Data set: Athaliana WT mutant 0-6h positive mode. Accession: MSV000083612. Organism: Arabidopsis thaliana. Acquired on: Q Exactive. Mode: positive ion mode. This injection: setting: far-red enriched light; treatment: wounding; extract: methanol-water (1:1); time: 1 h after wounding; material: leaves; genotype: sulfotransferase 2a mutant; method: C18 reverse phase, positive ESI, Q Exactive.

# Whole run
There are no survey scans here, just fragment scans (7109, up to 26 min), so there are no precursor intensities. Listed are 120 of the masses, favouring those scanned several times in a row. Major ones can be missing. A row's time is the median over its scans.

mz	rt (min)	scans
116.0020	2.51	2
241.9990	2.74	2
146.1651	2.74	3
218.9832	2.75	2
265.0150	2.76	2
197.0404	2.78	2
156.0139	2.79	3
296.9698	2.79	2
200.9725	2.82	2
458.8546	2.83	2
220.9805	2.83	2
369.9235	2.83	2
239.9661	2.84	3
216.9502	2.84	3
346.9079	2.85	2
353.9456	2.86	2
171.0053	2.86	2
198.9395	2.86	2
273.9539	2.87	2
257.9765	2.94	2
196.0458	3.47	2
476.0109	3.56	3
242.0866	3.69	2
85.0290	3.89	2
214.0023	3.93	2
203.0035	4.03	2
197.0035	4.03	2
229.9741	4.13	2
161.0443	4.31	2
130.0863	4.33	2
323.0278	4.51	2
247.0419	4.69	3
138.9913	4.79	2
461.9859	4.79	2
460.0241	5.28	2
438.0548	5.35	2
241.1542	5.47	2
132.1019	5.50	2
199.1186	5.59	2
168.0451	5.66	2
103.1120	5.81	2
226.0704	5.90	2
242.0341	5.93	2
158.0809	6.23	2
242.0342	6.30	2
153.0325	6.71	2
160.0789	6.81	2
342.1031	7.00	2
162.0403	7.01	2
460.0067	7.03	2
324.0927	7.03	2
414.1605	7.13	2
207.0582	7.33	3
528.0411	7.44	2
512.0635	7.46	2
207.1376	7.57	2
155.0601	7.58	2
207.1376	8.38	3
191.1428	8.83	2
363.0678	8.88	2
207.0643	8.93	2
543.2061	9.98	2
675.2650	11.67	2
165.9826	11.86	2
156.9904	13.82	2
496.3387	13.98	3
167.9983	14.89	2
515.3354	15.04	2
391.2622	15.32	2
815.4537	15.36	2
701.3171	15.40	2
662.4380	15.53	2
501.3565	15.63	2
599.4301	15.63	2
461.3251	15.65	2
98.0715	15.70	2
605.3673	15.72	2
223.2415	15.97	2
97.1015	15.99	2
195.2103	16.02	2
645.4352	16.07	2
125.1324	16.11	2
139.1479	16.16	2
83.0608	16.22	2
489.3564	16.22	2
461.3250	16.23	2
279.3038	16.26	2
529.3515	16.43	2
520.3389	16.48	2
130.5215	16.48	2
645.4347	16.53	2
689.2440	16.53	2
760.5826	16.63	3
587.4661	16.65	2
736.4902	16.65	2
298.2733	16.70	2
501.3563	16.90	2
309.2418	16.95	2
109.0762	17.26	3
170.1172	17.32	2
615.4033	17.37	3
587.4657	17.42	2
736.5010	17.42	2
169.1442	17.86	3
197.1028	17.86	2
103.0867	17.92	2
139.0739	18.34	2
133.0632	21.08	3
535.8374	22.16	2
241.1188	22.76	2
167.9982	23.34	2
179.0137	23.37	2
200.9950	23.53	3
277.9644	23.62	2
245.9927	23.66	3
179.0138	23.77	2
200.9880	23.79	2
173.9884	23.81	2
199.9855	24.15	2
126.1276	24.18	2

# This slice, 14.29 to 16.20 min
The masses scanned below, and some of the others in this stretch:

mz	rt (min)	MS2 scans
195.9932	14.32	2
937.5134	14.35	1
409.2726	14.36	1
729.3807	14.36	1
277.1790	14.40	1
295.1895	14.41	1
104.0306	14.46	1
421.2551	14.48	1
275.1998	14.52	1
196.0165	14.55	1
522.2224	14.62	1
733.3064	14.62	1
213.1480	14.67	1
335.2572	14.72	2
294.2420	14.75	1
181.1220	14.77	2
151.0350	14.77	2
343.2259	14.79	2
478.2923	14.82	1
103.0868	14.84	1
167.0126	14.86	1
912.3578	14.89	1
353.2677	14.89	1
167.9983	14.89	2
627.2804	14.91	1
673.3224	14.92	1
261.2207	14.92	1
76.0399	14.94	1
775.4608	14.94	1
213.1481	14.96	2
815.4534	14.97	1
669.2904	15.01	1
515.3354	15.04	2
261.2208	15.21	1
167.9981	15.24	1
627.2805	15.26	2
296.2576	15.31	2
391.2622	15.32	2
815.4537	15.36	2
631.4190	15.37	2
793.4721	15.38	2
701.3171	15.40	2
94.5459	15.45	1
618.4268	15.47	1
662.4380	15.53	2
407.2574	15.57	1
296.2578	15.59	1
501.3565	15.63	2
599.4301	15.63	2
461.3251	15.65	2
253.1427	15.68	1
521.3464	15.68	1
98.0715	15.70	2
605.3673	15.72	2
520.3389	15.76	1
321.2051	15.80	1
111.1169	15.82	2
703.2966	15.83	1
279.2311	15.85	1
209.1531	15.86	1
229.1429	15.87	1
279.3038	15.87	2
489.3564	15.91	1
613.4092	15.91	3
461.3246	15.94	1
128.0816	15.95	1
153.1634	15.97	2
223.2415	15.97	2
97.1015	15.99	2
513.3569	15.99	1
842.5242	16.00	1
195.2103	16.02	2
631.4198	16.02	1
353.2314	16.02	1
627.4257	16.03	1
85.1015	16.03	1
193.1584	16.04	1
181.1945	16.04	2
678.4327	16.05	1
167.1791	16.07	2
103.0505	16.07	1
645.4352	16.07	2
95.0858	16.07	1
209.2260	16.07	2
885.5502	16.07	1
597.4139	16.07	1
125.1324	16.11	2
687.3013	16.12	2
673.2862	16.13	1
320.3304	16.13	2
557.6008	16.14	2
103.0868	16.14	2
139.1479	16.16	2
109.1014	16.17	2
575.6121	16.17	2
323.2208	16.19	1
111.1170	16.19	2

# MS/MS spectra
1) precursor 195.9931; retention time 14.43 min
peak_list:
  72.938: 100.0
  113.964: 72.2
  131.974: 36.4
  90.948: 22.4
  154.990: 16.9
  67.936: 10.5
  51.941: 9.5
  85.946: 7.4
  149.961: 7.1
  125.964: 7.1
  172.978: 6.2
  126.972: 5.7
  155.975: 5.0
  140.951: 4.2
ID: Reads as inorganic or metal-containing ion.

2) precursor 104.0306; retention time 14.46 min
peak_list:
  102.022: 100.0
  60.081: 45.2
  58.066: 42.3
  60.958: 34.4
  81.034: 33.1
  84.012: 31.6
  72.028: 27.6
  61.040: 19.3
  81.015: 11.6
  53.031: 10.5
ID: No confident formula. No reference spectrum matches.

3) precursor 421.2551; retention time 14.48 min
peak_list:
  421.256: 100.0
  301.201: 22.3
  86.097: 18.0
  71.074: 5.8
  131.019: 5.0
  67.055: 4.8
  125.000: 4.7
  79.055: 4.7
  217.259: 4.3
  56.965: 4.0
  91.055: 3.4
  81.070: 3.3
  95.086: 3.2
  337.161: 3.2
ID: Small ions: 95.086 C7H11+, 91.055 C7H7+, 86.097 C5H12N+, 81.070 C6H9+, 79.055 C6H7+, 67.055 C5H7+. No confident formula. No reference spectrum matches.

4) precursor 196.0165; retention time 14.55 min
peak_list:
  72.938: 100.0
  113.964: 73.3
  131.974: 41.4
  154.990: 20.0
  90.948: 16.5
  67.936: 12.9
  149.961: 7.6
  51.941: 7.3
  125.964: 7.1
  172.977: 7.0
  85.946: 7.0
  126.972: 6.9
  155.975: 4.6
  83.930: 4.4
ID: Reads as inorganic or metal-containing ion.

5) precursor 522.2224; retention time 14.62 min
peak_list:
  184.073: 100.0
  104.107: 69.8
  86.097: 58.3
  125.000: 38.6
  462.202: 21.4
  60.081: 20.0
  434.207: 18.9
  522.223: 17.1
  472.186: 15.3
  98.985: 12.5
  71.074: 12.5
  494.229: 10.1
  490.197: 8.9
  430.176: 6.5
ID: Mass differences fit CO to 494.229, C2H4O2 to 462.202. Small ions: 104.107 C5H14NO+, 86.097 C5H12N+, 60.081 C3H10N+. Candidate ion formulas, none certain: C24H38NNaO8P+ 0.11. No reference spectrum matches.

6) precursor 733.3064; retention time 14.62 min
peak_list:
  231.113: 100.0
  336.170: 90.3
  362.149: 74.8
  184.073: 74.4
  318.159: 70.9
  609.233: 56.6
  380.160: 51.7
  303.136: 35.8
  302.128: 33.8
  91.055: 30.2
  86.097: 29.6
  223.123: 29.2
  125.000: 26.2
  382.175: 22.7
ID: Small ions: 91.055 C7H7+, 86.097 C5H12N+. No confident formula. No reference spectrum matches.

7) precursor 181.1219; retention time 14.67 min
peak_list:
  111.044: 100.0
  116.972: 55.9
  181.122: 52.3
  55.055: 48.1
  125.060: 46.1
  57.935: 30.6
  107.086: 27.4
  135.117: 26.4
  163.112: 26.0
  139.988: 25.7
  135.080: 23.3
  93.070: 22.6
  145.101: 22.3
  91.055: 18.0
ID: C11H17O2+; most likely C11H16O2 as [M+H]+. No structure assigned.
Assigned peaks: m/z 181.122 C11H17O2+ (precursor) | m/z 163.112 C11H15O+ (H2O lost) | m/z 145.101 C11H13+ (2 H2O lost) | m/z 135.117 C10H15+ (CH2O2 lost) | m/z 135.080 C9H11O+ (C2H6O lost) | m/z 125.060 C7H9O2+ (C4H8 lost) | m/z 111.044 C6H7O2+ (C5H10 lost) | m/z 107.086 C8H11+ (C3H6O2 lost) | m/z 93.070 C7H9+ (C4H8O2 lost) | m/z 91.055 C7H7+ (C4H10O2 lost) | m/z 55.055 C4H7+

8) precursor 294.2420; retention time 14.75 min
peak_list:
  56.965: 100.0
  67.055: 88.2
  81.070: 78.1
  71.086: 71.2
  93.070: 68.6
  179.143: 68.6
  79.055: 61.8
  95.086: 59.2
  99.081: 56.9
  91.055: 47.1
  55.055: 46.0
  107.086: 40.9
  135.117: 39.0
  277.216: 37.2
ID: Tentative composition C18H32NO2+.
Assigned peaks: m/z 277.216 C18H29O2+ (NH3 lost) | m/z 179.143 C12H19O+ | m/z 135.117 C10H15+ | m/z 107.086 C8H11+ | m/z 99.081 C6H11O+ | m/z 95.086 C7H11+ | m/z 93.070 C7H9+ | m/z 91.055 C7H7+ | m/z 81.070 C6H9+ | m/z 79.055 C6H7+ | m/z 71.086 C5H11+ | m/z 67.055 C5H7+ | m/z 55.055 C4H7+

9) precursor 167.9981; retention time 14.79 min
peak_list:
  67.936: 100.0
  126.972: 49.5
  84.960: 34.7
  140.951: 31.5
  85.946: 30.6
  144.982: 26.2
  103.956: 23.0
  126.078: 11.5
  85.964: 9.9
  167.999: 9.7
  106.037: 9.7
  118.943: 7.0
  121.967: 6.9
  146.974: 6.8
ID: Reads as inorganic or metal-containing ion.

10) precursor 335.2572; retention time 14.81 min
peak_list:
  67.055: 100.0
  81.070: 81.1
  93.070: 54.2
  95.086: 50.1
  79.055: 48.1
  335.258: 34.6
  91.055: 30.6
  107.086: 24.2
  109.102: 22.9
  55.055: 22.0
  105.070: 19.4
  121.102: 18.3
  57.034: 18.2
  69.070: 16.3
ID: Tentatively the lipid MG 18:3 (C21H36O4, [M+H-H2O]+).
Assigned peaks: m/z 335.258 C21H35O3+ (precursor) | m/z 121.102 C9H13+ | m/z 109.102 C8H13+ | m/z 107.086 C8H11+ | m/z 105.070 C8H9+ | m/z 95.086 C7H11+ | m/z 93.070 C7H9+ | m/z 91.055 C7H7+ | m/z 81.070 C6H9+ | m/z 79.055 C6H7+ | m/z 69.070 C5H9+ | m/z 67.055 C5H7+ | m/z 57.034 C3H5O+ | m/z 55.055 C4H7+

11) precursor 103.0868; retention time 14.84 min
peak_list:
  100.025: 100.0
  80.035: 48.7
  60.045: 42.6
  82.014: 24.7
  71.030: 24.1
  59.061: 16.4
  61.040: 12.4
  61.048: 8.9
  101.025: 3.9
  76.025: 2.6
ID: Tentative composition C4H11N2O+. Another ion of the same compound would help confirm this. Much of the strong signal is not assigned to this ion.

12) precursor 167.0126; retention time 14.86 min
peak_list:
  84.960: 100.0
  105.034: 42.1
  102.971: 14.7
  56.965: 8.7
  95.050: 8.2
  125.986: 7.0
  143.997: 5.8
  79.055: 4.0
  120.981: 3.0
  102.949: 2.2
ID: Reads as inorganic or metal-containing ion.

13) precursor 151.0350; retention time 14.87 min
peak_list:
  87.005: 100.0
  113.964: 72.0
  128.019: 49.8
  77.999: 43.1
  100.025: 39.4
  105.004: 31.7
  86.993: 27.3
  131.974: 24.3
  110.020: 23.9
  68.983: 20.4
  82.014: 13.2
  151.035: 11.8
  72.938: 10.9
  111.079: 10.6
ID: No confident formula. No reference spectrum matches.

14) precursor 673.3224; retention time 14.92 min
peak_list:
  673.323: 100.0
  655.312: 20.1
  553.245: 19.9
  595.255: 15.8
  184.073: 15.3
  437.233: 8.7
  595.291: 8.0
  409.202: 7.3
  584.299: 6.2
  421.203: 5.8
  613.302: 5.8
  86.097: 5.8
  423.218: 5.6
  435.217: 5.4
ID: Small ions: 86.097 C5H12N+. Candidate ion formulas, none certain: C37H45N4O8+ 0.20. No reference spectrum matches.

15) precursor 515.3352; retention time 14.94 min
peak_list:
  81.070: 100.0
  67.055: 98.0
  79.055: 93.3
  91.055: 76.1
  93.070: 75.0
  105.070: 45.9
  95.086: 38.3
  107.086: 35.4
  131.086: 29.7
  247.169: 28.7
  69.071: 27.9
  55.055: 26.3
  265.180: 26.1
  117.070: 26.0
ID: Tentative composition C31H47O6+.
Assigned peaks: m/z 265.180 C16H25O3+ | m/z 247.169 C16H23O2+ | m/z 131.086 C10H11+ | m/z 117.070 C9H9+ | m/z 107.086 C8H11+ | m/z 105.070 C8H9+ | m/z 95.086 C7H11+ | m/z 93.070 C7H9+ | m/z 91.055 C7H7+ | m/z 81.070 C6H9+ | m/z 79.055 C6H7+ | m/z 69.071 C5H9+ | m/z 67.055 C5H7+ | m/z 55.055 C4H7+

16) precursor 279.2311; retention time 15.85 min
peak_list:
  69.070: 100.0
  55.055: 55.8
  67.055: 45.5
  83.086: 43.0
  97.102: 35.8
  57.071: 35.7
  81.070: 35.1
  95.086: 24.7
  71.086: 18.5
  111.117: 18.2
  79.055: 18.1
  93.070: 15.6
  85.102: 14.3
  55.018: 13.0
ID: Ion formula C18H31O2+; adduct and structure open. Class: Fatty Acyls.
Assigned peaks: m/z 111.117 C8H15+ | m/z 97.102 C7H13+ | m/z 95.086 C7H11+ | m/z 93.070 C7H9+ | m/z 85.102 C6H13+ | m/z 83.086 C6H11+ | m/z 81.070 C6H9+ | m/z 79.055 C6H7+ | m/z 71.086 C5H11+ | m/z 69.070 C5H9+ | m/z 67.055 C5H7+ | m/z 57.071 C4H9+ | m/z 55.055 C4H7+ | m/z 55.018 C3H3O+

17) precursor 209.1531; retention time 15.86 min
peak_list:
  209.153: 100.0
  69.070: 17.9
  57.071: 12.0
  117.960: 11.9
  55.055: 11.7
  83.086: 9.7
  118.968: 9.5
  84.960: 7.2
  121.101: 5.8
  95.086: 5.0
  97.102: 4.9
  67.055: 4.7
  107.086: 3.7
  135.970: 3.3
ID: C13H21O2+; most likely C13H20O2 as [M+H]+. No structure assigned.
Assigned peaks: m/z 209.153 C13H21O2+ (precursor) | m/z 121.101 C9H13+ (C4H8O2 lost) | m/z 107.086 C8H11+ | m/z 97.102 C7H13+ | m/z 95.086 C7H11+ | m/z 83.086 C6H11+ | m/z 69.070 C5H9+ | m/z 67.055 C5H7+ | m/z 57.071 C4H9+ | m/z 55.055 C4H7+

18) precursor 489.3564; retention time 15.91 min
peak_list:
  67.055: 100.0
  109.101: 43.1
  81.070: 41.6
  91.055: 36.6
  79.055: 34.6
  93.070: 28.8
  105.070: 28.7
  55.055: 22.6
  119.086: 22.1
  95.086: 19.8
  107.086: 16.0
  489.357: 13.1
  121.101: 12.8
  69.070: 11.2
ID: Ion formula C30H49O5+; adduct and structure open.
Assigned peaks: m/z 489.357 C30H49O5+ (precursor) | m/z 121.101 C9H13+ | m/z 119.086 C9H11+ | m/z 109.101 C8H13+ | m/z 107.086 C8H11+ | m/z 105.070 C8H9+ | m/z 95.086 C7H11+ | m/z 93.070 C7H9+ | m/z 91.055 C7H7+ | m/z 81.070 C6H9+ | m/z 79.055 C6H7+ | m/z 69.070 C5H9+ | m/z 67.055 C5H7+ | m/z 55.055 C4H7+

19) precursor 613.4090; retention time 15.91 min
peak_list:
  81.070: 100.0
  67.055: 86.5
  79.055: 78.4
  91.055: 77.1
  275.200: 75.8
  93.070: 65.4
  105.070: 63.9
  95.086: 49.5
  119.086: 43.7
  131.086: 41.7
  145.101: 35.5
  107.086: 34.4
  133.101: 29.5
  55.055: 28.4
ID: Tentative composition C37H57O7+. Another ion of the same compound would help confirm this.
Assigned peaks: m/z 275.200 C18H27O2+ | m/z 145.101 C11H13+ | m/z 133.101 C10H13+ | m/z 131.086 C10H11+ | m/z 119.086 C9H11+ | m/z 107.086 C8H11+ | m/z 105.070 C8H9+ | m/z 95.086 C7H11+ | m/z 93.070 C7H9+ | m/z 91.055 C7H7+ | m/z 81.070 C6H9+ | m/z 79.055 C6H7+ | m/z 67.055 C5H7+ | m/z 55.055 C4H7+

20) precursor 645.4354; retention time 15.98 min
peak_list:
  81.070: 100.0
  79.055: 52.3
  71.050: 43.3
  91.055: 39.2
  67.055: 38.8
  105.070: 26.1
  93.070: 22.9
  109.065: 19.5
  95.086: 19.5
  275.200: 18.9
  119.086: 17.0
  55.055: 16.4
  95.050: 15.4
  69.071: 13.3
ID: Ion formula C38H61O8+; adduct and structure open.
Assigned peaks: m/z 275.200 C18H27O2+ | m/z 119.086 C9H11+ | m/z 109.065 C7H9O+ | m/z 105.070 C8H9+ | m/z 95.086 C7H11+ | m/z 95.050 C6H7O+ | m/z 93.070 C7H9+ | m/z 91.055 C7H7+ | m/z 81.070 C6H9+ | m/z 79.055 C6H7+ | m/z 71.050 C4H7O+ | m/z 69.071 C5H9+ | m/z 67.055 C5H7+ | m/z 55.055 C4H7+

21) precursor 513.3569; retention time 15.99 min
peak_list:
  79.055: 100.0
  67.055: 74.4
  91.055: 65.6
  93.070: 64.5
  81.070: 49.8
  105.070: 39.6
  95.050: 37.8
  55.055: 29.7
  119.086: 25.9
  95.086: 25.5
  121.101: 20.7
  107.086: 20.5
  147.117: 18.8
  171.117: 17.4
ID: Ion formula C32H49O5+; adduct and structure open.
Assigned peaks: m/z 171.117 C13H15+ | m/z 147.117 C11H15+ | m/z 121.101 C9H13+ | m/z 119.086 C9H11+ | m/z 107.086 C8H11+ | m/z 105.070 C8H9+ | m/z 95.086 C7H11+ | m/z 95.050 C6H7O+ | m/z 93.070 C7H9+ | m/z 91.055 C7H7+ | m/z 81.070 C6H9+ | m/z 79.055 C6H7+ | m/z 67.055 C5H7+ | m/z 55.055 C4H7+

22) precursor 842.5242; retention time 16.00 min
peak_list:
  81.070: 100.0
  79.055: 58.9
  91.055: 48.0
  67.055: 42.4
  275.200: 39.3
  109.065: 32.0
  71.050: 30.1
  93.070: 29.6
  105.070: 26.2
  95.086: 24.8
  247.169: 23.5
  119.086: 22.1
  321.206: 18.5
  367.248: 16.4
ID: C44H76NO14+; most likely C44H72O14 as [M+NH4]+. No structure assigned. Another ion of the same compound would help confirm this.
Assigned peaks: m/z 367.248 C21H35O5+ | m/z 321.206 C19H29O4+ | m/z 275.200 C18H27O2+ | m/z 247.169 C16H23O2+ | m/z 119.086 C9H11+ | m/z 109.065 C7H9O+ | m/z 105.070 C8H9+ | m/z 95.086 C7H11+ | m/z 93.070 C7H9+ | m/z 91.055 C7H7+ | m/z 81.070 C6H9+ | m/z 79.055 C6H7+ | m/z 71.050 C4H7O+ | m/z 67.055 C5H7+

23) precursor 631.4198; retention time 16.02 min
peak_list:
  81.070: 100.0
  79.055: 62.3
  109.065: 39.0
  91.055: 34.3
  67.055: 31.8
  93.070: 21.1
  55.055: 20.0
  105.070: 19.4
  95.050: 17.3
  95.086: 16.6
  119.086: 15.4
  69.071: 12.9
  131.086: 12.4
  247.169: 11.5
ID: Tentative composition C37H59O8+.
Assigned peaks: m/z 247.169 C16H23O2+ | m/z 131.086 C10H11+ | m/z 119.086 C9H11+ | m/z 109.065 C7H9O+ | m/z 105.070 C8H9+ | m/z 95.086 C7H11+ | m/z 95.050 C6H7O+ | m/z 93.070 C7H9+ | m/z 91.055 C7H7+ | m/z 81.070 C6H9+ | m/z 79.055 C6H7+ | m/z 69.071 C5H9+ | m/z 67.055 C5H7+ | m/z 55.055 C4H7+

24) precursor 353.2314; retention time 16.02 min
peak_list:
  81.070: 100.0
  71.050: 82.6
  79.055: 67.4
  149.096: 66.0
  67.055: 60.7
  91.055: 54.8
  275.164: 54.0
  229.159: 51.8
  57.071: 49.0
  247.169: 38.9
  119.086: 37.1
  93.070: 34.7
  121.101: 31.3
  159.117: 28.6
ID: Ion formula C20H33O5+; adduct and structure open.
Assigned peaks: m/z 275.164 C17H23O3+ | m/z 247.169 C16H23O2+ | m/z 159.117 C12H15+ | m/z 149.096 C10H13O+ | m/z 121.101 C9H13+ | m/z 119.086 C9H11+ | m/z 93.070 C7H9+ | m/z 91.055 C7H7+ | m/z 81.070 C6H9+ | m/z 79.055 C6H7+ | m/z 71.050 C4H7O+ | m/z 67.055 C5H7+ | m/z 57.071 C4H9+

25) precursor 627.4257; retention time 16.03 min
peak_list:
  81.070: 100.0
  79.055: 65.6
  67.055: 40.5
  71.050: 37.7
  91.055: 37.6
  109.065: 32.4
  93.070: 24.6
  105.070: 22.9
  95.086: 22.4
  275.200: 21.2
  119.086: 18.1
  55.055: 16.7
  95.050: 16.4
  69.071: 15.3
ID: Tentative composition C38H59O7+. Another ion of the same compound would help confirm this.
Assigned peaks: m/z 275.200 C18H27O2+ | m/z 119.086 C9H11+ | m/z 109.065 C7H9O+ | m/z 105.070 C8H9+ | m/z 95.086 C7H11+ | m/z 95.050 C6H7O+ | m/z 93.070 C7H9+ | m/z 91.055 C7H7+ | m/z 81.070 C6H9+ | m/z 79.055 C6H7+ | m/z 71.050 C4H7O+ | m/z 69.071 C5H9+ | m/z 67.055 C5H7+ | m/z 55.055 C4H7+

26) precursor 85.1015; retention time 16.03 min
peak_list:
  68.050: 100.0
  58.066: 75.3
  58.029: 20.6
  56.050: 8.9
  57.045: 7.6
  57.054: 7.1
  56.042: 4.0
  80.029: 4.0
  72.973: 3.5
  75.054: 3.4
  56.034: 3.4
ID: No confident formula. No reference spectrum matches.

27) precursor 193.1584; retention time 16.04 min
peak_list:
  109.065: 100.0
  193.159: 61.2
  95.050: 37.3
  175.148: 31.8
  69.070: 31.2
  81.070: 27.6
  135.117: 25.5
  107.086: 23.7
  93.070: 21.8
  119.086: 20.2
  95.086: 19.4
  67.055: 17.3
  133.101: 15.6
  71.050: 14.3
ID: Ion formula C13H21O+; adduct and structure open.
Assigned peaks: m/z 193.159 C13H21O+ (precursor) | m/z 175.148 C13H19+ (H2O lost) | m/z 135.117 C10H15+ (C3H6O lost) | m/z 133.101 C10H13+ (C3H8O lost) | m/z 119.086 C9H11+ (C4H10O lost) | m/z 109.065 C7H9O+ (C6H12 lost) | m/z 107.086 C8H11+ (C5H10O lost) | m/z 95.086 C7H11+ (C6H10O lost) | m/z 95.050 C6H7O+ (C7H14 lost) | m/z 93.070 C7H9+ | m/z 81.070 C6H9+ | m/z 71.050 C4H7O+ | m/z 69.070 C5H9+ | m/z 67.055 C5H7+
Possible structures for C13H20O [M+H]+ (probability): Ionone, CC(=O)C=CC1C(C)=CCCC1(C)C 0.39 | pseudoionone, CC(=O)C=CC=C(C)CCC=C(C)C 0.10 | 7-methyl-4-propan-2-yl-1,3,3a,4,5,7a-hexahydroinden-2-one, CC1=CCC(C(C)C)C2CC(=O)CC12 0.04 | none of these 0.47

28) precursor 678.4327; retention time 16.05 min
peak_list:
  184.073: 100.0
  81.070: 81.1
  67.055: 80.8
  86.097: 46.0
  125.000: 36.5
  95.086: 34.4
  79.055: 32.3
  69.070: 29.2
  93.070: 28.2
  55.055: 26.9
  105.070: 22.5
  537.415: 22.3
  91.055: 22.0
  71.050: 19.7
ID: Mass differences fit C2H8NO4P to 537.415. Candidate ion formulas, none certain: C34H65NO10P+ 0.69; C39H61NNaO7+ 0.08. Assuming C34H65NO10P+: peaks explained: 537.415 C32H57O6+, 184.073 C5H15NO4P+, 125.000 C2H6O4P+, 105.070 C8H9+, 95.086 C7H11+, 93.070 C7H9+, 91.055 C7H7+, 86.097 C5H12N+, 81.070 C6H9+, 79.055 C6H7+, 71.050 C4H7O+, 69.070 C5H9+, 67.055 C5H7+, 55.055 C4H7+. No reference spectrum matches.

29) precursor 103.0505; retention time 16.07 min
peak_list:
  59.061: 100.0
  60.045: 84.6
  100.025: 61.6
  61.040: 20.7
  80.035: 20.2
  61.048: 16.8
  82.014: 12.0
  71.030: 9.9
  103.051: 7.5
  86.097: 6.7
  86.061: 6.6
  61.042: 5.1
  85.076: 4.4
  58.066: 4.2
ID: C3H7N2O2+; most likely C3H6N2O2 as [M+H]+. No structure assigned.
Assigned peaks: m/z 103.051 C3H7N2O2+ (precursor) | m/z 60.045 C2H6NO+ (HNCO lost) | m/z 59.061 C2H7N2+ (CO2 lost)
Possible structures for C3H6N2O2 [M+H]+ (probability): Cycloserine, NC1CONC1=O 0.35 | 3-Amino-2-oxazolidone, NN1CCOC1=O 0.05 | none of these 0.60

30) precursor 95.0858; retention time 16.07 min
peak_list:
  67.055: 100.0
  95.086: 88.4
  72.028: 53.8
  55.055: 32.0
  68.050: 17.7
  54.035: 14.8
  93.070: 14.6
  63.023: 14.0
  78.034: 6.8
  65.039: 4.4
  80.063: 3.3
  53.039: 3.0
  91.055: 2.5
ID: Tentative composition C7H11+.
Assigned peaks: m/z 95.086 C7H11+ (precursor) | m/z 67.055 C5H7+ (C2H4 lost) | m/z 65.039 C5H5+ (C2H6 lost) | m/z 55.055 C4H7+ (C3H4 lost)

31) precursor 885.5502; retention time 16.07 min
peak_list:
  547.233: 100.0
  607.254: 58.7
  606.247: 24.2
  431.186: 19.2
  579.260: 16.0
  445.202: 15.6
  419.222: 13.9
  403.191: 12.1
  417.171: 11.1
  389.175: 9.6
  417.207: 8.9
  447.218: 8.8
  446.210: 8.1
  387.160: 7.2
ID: Tentatively Pheophytin-b, C=Cc1c(C)c2cc3nc(c4c5[nH]c(cc6nc(cc1[nH]2)C(C=O)=C6CC)c(C)c5C(=O)C4C(=O)OC)C(CCC(=O)OCC=C(C)CCCC(C)CCCC(C)CCCC(C)C)C3C or a related isomer (C55H72N4O6, [M+H]+). Class: Tetrapyrroles and derivatives.
Assigned peaks: m/z 607.254 C35H35N4O6+ | m/z 606.247 C35H34N4O6+• | m/z 579.260 C34H35N4O5+ | m/z 547.233 C33H31N4O4+ | m/z 446.210 C26H28N3O4+ | m/z 445.202 C28H29O5+ | m/z 419.222 C27H31O4+ | m/z 417.207 C27H29O4+ | m/z 403.191 C26H27O4+ | m/z 389.175 C25H25O4+

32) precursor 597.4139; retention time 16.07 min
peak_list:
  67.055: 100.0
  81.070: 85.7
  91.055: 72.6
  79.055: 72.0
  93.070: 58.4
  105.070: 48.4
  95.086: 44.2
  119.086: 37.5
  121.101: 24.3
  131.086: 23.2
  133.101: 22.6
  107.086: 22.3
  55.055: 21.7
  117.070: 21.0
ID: Tentative composition C37H57O6+.
Assigned peaks: m/z 133.101 C10H13+ | m/z 131.086 C10H11+ | m/z 121.101 C9H13+ | m/z 119.086 C9H11+ | m/z 117.070 C9H9+ | m/z 107.086 C8H11+ | m/z 105.070 C8H9+ | m/z 95.086 C7H11+ | m/z 93.070 C7H9+ | m/z 91.055 C7H7+ | m/z 81.070 C6H9+ | m/z 79.055 C6H7+ | m/z 67.055 C5H7+ | m/z 55.055 C4H7+

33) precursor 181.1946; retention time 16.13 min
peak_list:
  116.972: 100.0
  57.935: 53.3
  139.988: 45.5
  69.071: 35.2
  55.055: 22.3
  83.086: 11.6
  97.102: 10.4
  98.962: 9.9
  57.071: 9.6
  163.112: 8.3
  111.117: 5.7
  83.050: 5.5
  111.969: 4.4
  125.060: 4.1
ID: Small ions: 111.117 C8H15+, 97.102 C7H13+, 83.086 C6H11+, 69.071 C5H9+, 57.071 C4H9+, 55.055 C4H7+. No confident formula. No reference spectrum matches.

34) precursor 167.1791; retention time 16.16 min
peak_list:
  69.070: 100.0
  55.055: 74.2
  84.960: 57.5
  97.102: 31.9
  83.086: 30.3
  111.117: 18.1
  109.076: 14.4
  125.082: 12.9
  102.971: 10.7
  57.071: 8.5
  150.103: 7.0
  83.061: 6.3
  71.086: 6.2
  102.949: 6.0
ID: Ion formula C12H23+; adduct and structure open.
Assigned peaks: m/z 111.117 C8H15+ (C4H8 lost) | m/z 97.102 C7H13+ (C5H10 lost) | m/z 83.086 C6H11+ (C6H12 lost) | m/z 71.086 C5H11+ (C7H12 lost) | m/z 69.070 C5H9+ (C7H14 lost) | m/z 57.071 C4H9+ | m/z 55.055 C4H7+

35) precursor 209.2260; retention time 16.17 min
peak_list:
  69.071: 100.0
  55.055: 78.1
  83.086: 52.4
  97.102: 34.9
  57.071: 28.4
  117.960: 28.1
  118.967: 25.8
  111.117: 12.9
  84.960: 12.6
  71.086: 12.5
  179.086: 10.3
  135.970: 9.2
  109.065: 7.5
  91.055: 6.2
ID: Ion formula C15H29+; adduct and structure open.
Assigned peaks: m/z 111.117 C8H15+ (C7H14 lost) | m/z 97.102 C7H13+ | m/z 83.086 C6H11+ | m/z 71.086 C5H11+ | m/z 69.071 C5H9+ | m/z 57.071 C4H9+ | m/z 55.055 C4H7+

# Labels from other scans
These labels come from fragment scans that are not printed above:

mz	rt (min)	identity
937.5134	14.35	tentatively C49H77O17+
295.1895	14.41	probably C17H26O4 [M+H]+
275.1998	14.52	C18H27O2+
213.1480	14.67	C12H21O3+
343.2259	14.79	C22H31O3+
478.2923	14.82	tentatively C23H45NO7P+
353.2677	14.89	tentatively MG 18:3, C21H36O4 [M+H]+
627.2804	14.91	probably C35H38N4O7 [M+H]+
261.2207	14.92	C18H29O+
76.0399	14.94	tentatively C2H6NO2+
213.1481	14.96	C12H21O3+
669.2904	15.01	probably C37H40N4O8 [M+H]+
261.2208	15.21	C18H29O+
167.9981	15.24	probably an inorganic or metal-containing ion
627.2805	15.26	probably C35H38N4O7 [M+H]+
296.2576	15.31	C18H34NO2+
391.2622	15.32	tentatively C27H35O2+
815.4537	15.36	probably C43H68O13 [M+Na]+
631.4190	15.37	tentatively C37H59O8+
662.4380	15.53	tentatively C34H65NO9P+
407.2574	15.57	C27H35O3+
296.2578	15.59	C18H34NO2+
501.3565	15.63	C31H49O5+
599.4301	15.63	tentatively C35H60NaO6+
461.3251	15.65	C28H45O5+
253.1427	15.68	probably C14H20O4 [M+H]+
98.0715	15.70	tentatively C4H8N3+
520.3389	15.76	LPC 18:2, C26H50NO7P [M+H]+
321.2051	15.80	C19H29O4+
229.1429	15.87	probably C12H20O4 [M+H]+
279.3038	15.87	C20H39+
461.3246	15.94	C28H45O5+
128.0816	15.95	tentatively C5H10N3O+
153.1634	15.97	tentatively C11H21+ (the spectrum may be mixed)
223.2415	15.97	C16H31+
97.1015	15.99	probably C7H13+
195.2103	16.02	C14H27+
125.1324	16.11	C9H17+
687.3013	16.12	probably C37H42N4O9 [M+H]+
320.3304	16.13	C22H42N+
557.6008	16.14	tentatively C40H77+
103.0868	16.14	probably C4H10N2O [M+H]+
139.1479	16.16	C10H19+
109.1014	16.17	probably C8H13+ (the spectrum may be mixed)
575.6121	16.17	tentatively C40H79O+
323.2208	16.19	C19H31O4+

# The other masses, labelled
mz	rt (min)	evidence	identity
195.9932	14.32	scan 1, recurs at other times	probably an inorganic or metal-containing ion (perhaps background, or a peak's tail)
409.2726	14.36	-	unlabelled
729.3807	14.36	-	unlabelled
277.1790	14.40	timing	probably [M+H-H2O]+ of the molecule that gives 295.1895 (C17H26O4)
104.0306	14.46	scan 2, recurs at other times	unlabelled (perhaps background, or a peak's tail)
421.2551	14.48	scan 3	unlabelled
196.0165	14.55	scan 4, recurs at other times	probably an inorganic or metal-containing ion (perhaps background, or a peak's tail)
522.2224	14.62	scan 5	unlabelled
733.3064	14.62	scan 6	unlabelled
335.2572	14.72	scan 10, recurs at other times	tentatively MG 18:3, C21H36O4 [M+H-H2O]+ (perhaps background, or a peak's tail)
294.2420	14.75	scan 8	tentatively C18H32NO2+
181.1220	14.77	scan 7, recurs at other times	probably C11H16O2 [M+H]+ (perhaps background, or a peak's tail)
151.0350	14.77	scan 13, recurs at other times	unlabelled (perhaps background, or a peak's tail)
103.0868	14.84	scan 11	tentatively C4H11N2O+ (the spectrum may be mixed)
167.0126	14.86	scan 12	probably an inorganic or metal-containing ion
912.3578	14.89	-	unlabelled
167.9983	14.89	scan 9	probably an inorganic or metal-containing ion
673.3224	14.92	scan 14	unlabelled
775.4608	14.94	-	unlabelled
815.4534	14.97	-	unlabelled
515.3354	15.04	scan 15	tentatively C31H47O6+
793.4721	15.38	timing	probably [M+H]+ of the molecule that gives 815.4537 (C43H68O13)
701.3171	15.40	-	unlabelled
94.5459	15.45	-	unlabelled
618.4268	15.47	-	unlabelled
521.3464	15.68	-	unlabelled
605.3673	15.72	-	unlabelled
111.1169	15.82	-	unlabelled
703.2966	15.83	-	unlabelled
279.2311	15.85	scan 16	C18H31O2+
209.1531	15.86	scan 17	probably C13H20O2 [M+H]+
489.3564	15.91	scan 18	C30H49O5+
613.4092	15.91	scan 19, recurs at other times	tentatively C37H57O7+ (perhaps background, or a peak's tail)
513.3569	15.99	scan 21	C32H49O5+
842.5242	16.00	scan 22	probably C44H72O14 [M+NH4]+
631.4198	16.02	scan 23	tentatively C37H59O8+
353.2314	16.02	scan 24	C20H33O5+
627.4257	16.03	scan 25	tentatively C38H59O7+
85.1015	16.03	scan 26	unlabelled
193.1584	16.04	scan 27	C13H21O+
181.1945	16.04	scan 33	unlabelled
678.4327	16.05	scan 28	unlabelled
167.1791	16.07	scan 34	C12H23+
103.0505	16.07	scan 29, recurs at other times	probably C3H6N2O2 [M+H]+ (perhaps background, or a peak's tail)
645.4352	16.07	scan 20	C38H61O8+
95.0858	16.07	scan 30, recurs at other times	tentatively C7H11+ (perhaps background, or a peak's tail)
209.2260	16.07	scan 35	C15H29+
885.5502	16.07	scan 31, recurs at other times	tentatively Pheophytin-b or an isomer, C55H72N4O6 [M+H]+ (perhaps background, or a peak's tail)
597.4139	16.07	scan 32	tentatively C37H57O6+
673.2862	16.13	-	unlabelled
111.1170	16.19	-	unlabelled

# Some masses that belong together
- At 14.41 min, 2 masses probably come from one molecule, C17H26O4: 295.1895 [M+H]+ and 277.1790 [M+H-H2O]+.
- At 15.36 min, 2 masses probably come from one molecule, C43H68O13: 815.4537 [M+Na]+ and 793.4721 [M+H]+.